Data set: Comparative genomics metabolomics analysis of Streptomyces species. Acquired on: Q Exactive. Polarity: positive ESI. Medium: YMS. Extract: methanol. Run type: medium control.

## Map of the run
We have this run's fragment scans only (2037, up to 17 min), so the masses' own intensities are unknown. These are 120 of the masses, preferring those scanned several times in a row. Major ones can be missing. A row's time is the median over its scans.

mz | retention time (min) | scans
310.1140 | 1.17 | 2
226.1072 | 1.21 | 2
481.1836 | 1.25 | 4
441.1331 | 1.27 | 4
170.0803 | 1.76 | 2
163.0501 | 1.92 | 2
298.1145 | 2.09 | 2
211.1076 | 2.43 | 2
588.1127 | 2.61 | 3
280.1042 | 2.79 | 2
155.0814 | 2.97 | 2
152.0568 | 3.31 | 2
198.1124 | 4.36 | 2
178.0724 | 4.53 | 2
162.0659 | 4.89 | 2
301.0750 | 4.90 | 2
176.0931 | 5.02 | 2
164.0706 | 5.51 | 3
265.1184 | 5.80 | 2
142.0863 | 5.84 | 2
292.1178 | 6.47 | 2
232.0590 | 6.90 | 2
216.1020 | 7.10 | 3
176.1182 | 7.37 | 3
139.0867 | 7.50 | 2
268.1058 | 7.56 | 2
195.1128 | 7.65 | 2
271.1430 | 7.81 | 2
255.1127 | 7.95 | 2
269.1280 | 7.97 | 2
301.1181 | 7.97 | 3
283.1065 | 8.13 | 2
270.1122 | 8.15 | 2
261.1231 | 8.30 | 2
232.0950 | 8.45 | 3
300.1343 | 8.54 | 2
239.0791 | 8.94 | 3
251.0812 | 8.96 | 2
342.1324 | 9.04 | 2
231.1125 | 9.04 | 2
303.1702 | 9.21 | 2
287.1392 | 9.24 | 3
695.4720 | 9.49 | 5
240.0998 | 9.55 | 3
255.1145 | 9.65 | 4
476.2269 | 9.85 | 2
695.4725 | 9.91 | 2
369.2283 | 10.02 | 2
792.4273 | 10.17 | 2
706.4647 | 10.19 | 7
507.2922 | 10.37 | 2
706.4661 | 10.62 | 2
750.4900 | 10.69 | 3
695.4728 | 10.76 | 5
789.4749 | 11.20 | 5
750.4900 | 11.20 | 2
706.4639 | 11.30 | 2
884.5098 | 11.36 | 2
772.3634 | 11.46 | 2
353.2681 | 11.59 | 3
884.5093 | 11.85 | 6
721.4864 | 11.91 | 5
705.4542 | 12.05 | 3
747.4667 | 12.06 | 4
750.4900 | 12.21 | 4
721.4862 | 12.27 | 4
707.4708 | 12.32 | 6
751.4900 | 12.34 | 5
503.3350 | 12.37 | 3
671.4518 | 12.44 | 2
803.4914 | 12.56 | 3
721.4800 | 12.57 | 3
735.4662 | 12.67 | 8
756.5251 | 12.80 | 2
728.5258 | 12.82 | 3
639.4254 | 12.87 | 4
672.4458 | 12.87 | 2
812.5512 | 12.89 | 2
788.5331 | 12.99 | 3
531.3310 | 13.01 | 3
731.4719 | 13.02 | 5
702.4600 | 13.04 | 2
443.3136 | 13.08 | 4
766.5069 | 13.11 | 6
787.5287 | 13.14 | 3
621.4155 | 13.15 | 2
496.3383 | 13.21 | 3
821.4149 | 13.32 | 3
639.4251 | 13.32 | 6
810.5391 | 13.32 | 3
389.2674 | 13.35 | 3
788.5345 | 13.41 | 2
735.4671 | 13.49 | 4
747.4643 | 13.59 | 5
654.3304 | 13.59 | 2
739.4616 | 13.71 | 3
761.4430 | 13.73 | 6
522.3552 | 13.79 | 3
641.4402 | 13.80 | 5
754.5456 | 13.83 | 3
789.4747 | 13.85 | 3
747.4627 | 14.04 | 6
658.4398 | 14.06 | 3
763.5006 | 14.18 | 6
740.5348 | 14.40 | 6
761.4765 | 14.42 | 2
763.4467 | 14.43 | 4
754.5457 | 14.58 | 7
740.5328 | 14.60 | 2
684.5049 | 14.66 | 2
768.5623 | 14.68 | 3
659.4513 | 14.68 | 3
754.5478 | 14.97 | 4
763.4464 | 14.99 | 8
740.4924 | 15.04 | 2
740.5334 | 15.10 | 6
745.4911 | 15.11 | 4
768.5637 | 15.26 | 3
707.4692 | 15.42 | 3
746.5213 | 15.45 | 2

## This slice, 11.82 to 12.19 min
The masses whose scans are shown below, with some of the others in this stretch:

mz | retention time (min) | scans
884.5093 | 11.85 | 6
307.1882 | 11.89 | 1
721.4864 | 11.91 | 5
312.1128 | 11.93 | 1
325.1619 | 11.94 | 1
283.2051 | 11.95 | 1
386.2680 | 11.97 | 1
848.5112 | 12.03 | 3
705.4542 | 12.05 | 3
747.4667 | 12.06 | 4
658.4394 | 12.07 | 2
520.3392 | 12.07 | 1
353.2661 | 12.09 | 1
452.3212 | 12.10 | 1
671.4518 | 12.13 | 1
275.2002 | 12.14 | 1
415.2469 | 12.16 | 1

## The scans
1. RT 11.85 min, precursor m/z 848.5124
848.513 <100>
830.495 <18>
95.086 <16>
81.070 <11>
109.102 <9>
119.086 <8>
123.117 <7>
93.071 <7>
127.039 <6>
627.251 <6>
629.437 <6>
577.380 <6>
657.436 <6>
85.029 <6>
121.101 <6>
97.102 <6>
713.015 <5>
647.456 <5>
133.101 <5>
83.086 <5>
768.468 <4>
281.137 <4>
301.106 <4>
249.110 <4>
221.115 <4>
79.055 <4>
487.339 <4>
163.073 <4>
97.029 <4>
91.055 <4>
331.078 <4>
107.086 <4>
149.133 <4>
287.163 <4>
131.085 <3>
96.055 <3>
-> Small ions: 123.117 C9H15+, 119.086 C9H11+, 109.102 C8H13+, 95.086 C7H11+, 81.070 C6H9+.

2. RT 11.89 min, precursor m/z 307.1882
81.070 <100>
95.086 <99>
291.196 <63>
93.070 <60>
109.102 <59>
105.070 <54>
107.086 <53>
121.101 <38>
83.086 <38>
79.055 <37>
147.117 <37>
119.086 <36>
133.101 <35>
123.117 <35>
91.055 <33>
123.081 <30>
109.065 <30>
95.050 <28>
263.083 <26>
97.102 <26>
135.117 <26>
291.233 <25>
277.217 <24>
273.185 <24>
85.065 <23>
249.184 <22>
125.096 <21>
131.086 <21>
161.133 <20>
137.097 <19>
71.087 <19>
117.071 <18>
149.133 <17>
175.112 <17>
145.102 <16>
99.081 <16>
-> C16H28NaO4+; most likely C16H28O4 as [M+Na]+. No structure assigned. A better scan would help confirm this. Estimated probability 0.72.

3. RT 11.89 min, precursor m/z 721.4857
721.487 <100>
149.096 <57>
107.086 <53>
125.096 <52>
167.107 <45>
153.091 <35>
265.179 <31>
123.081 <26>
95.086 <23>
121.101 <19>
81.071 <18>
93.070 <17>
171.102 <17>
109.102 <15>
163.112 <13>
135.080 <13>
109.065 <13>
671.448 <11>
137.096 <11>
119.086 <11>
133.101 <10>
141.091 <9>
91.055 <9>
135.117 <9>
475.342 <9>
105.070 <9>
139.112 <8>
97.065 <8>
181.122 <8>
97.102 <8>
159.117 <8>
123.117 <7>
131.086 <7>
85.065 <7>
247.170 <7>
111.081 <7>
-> Fragments: 149.096 C10H13O+, 125.096 C8H13O+, 107.086 C8H11+. C41H69O10+; most likely C41H70O11 as [M+H-H2O]+. No structure assigned. Estimated probability 0.83.
Candidates for C41H70O11 [M+H-H2O]+, with the chance of each:
COC1CC(CC2CCC(C)C(C(C)C(=O)O)O2)OC2(OC(C)(C3CCC(C)(C4OC(C5OC(CO)(OC)C(C)CC5C)CC4C)O3)CC2C)C1C: 8%
COCC1(O)OC(C2CC(C)C(C3(C)CCC(C4(C)CC(C)C5(OC(CC6CCC(C)C(C(C)C(=O)O)O6)CC(OC)C5C)O4)O3)O2)C(C)CC1C: 4%
COC(=O)C(C)C1OC(CC2CC(OC)C(C)C3(O2)OC(C)(C2CCC(C)(C4OC(C5OC(O)(CO)C(C)CC5C)CC4C)O2)CC3C)CCC1C (in silico): 3%
none of these: 85%

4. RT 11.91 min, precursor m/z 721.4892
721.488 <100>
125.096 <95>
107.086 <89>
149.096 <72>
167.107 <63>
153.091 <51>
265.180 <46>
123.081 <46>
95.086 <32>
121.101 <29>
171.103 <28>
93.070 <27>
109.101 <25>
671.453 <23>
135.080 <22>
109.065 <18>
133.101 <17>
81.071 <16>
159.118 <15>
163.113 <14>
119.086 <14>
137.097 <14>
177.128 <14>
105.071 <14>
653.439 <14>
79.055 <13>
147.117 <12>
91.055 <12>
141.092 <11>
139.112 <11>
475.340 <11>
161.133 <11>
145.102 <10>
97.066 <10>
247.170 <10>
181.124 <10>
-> C41H69O10+; most likely C41H70O11 as [M+H-H2O]+. No structure assigned. Estimated probability 0.83.
Candidates for C41H70O11 [M+H-H2O]+, with the chance of each:
COC1CC(CC2CCC(C)C(C(C)C(=O)O)O2)OC2(OC(C)(C3CCC(C)(C4OC(C5OC(CO)(OC)C(C)CC5C)CC4C)O3)CC2C)C1C: 8%
COCC1(O)OC(C2CC(C)C(C3(C)CCC(C4(C)CC(C)C5(OC(CC6CCC(C)C(C(C)C(=O)O)O6)CC(OC)C5C)O4)O3)O2)C(C)CC1C: 4%
COC(=O)C(C)C1OC(CC2CC(OC)C(C)C3(O2)OC(C)(C2CCC(C)(C4OC(C5OC(O)(CO)C(C)CC5C)CC4C)O2)CC3C)CCC1C (in silico): 3%
none of these: 85%

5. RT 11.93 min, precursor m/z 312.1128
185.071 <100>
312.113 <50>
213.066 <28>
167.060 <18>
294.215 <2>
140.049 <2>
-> C20H14N3O+; most likely C20H13N3O as [M+H]+. No structure assigned. Estimated probability 0.99.
Candidates for C20H13N3O [M+H]+, with the chance of each:
(1H-Indol-3-yl)(9H-pyrido[3,4-b]indol-1-yl)methanone, O=C(c1c[nH]c2ccccc12)c1nccc2c1[nH]c1ccccc12: 16%
Marinoquinoline F, O=C(c1c[nH]c2ccccc12)c1nc2ccccc2c2cc[nH]c12: 10%
none of these: 74%

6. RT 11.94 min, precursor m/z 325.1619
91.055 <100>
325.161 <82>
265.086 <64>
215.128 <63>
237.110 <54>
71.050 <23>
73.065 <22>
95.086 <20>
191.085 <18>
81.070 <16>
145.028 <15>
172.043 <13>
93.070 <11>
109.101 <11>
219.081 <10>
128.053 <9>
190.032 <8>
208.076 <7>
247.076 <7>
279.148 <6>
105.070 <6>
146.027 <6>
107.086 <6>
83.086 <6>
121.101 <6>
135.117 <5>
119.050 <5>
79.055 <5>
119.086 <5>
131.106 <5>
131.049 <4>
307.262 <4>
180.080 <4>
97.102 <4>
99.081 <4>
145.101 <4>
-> Assigned product ions: 237.110 C11H18NaO4+, 215.128 C11H19O4+, 91.055 C7H7+, 71.050 C4H7O+. Best ion formula, uncertain: C15H26NaO6+. Estimated probability 0.81.

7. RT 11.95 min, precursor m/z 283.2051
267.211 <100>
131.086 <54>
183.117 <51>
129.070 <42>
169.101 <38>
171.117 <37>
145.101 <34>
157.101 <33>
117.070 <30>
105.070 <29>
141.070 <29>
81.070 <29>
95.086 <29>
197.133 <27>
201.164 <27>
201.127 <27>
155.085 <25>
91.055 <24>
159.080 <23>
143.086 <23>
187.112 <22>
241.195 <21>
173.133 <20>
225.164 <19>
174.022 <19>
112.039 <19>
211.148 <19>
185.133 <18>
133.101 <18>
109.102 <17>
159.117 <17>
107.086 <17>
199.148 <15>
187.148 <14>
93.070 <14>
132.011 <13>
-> Composition C20H27O+; not identified further. Estimated probability 1.00.

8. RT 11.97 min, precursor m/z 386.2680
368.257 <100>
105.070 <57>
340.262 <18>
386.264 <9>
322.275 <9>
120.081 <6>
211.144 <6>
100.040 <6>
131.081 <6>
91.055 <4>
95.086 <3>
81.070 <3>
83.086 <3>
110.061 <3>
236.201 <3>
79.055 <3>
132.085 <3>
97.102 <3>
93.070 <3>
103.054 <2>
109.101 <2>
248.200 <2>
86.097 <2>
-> Best ion formula, uncertain: C24H36NO3+.

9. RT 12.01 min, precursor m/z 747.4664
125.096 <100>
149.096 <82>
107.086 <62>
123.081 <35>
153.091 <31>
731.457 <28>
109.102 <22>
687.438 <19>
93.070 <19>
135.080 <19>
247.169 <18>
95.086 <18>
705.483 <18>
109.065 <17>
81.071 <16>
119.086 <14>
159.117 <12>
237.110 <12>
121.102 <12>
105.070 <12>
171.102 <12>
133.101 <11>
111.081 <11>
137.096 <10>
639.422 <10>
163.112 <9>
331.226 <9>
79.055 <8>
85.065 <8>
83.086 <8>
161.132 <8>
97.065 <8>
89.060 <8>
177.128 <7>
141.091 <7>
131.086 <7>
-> Formula candidates: C42H67O11+ 0.50. The first would be C42H66O11 as [M+H]+. Under C42H67O11+: peaks explained: 149.096 C10H13O+, 125.096 C8H13O+, 107.086 C8H11+.

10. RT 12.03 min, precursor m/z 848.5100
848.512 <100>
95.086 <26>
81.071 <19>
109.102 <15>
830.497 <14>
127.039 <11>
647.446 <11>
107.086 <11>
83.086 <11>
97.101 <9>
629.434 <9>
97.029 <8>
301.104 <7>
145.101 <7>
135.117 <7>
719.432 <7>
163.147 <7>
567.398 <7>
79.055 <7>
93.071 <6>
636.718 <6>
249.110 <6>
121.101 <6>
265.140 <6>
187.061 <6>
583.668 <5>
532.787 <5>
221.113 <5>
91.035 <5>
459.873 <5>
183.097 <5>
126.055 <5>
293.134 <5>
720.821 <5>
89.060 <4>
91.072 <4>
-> Small ions: 127.039 C6H7O3+, 109.102 C8H13+, 107.086 C8H11+, 95.086 C7H11+, 81.071 C6H9+.

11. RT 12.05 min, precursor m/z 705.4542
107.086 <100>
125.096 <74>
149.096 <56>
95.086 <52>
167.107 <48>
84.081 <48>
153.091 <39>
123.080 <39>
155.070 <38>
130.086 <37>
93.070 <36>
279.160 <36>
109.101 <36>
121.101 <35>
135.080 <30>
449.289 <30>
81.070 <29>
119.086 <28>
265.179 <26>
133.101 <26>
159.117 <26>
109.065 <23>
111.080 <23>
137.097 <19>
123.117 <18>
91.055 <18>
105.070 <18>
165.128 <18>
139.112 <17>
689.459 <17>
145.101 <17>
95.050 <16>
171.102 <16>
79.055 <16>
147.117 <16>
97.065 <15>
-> Formula candidates: C35H65N2O12+ 0.12. Small ions: 149.096 C10H13O+, 125.096 C8H13O+, 107.086 C8H11+, 95.086 C7H11+, 84.081 C5H10N+. Possible markers: 84.081 (lysine or pipecolate immonium).

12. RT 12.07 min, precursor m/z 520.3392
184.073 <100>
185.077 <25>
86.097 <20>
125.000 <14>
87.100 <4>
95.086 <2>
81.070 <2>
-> Probably LPC 18:2, C26H50NO7P, as [M+H]+. Estimated probability 0.83.

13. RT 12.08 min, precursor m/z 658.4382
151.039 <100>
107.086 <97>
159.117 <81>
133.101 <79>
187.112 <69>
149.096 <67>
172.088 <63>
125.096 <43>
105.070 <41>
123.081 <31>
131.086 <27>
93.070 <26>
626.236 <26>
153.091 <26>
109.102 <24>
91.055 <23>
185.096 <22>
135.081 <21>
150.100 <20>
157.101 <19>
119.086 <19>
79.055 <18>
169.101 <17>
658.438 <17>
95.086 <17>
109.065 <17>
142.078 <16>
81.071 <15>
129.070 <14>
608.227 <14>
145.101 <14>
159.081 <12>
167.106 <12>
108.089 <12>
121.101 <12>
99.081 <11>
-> Small ions: 159.117 C12H15+, 149.096 C10H13O+, 133.101 C10H13+, 125.096 C8H13O+, 107.086 C8H11+.

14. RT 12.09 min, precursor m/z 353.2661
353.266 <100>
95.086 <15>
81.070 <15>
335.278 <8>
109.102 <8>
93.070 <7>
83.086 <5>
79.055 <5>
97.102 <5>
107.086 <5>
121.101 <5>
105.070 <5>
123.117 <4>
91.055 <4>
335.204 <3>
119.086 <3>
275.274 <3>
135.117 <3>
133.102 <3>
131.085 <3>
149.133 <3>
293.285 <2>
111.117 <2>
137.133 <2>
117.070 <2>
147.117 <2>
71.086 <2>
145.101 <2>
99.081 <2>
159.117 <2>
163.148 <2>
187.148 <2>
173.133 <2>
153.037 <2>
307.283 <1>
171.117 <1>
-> Small ions: 109.102 C8H13+, 95.086 C7H11+, 93.070 C7H9+, 83.086 C6H11+, 81.070 C6H9+.

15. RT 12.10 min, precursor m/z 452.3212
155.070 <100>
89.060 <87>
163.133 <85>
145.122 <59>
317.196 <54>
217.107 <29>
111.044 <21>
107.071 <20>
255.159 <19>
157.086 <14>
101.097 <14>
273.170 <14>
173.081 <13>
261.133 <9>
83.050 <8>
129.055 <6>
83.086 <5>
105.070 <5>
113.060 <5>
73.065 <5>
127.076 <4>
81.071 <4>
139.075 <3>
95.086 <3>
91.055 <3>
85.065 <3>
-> Likely Bis[2-(2-butoxyethoxy)ethyl] hexandioate, CCCCOCCOCCOC(=O)CCCCC(=O)OCCOCCOCCCC (C22H42O8, [M+NH4]+). Estimated probability 0.70.
Candidates for C22H42O8 [M+NH4]+, with the chance of each:
Bis[2-(2-butoxyethoxy)ethyl] hexandioate, CCCCOCCOCCOC(=O)CCCCC(=O)OCCOCCOCCCC: 70%
bis[2-(2-butoxyethoxy)ethyl] 2-propylpropanedioate, CCCCOCCOCCOC(=O)C(CCC)C(=O)OCCOCCOCCCC: 3%
none of these: 27%

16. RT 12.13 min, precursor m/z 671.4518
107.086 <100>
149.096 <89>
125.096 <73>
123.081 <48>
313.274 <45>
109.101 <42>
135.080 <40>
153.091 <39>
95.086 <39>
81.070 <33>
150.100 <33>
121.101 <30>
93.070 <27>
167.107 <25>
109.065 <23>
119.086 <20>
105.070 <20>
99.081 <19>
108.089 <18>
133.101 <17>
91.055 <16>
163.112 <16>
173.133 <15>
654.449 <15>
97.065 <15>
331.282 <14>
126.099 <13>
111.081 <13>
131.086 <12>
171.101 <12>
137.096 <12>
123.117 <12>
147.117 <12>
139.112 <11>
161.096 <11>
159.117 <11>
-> Formula candidates: C40H63O8+ 0.84. The first would be C40H62O8 as [M+H]+. Small ions: 149.096 C10H13O+, 125.096 C8H13O+, 123.081 C8H11O+, 109.101 C8H13+, 107.086 C8H11+.

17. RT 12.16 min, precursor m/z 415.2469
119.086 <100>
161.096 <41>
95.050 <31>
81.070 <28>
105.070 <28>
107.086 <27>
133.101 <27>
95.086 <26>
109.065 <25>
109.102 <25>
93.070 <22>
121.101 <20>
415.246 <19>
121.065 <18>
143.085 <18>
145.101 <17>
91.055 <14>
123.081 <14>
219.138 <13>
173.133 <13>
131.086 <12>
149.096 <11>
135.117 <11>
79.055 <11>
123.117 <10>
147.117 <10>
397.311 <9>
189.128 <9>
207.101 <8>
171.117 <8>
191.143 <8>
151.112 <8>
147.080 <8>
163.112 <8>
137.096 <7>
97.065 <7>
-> Fragments: 161.096 C11H13O+, 119.086 C9H11+, 107.086 C8H11+, 105.070 C8H9+, 95.050 C6H7O+, 81.070 C6H9+. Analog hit: Atranone B | COC1=C(C(C)C)C2CC=C(C)C3OC(C)(O)C4C(=O)OC(=C(C)CCC2(C)OC1=O)C34 | [M+H]+ | delta -31.9898 | -O2. That gives C25H34O5 ([M+H]+). The formula is firmer than the structure.

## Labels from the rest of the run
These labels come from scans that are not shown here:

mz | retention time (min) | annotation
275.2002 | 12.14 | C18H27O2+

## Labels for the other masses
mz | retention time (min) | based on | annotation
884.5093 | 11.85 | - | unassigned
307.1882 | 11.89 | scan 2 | probably C16H28O4 [M+Na]+
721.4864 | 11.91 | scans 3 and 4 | probably C41H70O11 [M+H-H2O]+
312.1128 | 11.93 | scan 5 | probably C20H13N3O [M+H]+
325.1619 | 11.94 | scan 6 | tentatively C15H26NaO6+
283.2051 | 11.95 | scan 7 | C20H27O+
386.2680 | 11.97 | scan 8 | tentatively C24H36NO3+
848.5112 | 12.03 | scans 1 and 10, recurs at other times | unassigned (perhaps background, or a peak's tail)
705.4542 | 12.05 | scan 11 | unassigned
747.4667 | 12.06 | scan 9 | unassigned
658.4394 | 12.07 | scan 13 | unassigned
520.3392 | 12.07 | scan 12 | likely LPC 18:2, C26H50NO7P [M+H]+
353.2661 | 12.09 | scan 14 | unassigned
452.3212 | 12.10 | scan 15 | likely Bis[2-(2-butoxyethoxy)ethyl] hexandioate, C22H42O8 [M+NH4]+, usually a lab contaminant
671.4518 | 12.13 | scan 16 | unassigned
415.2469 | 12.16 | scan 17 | probably C25H34O5 [M+H]+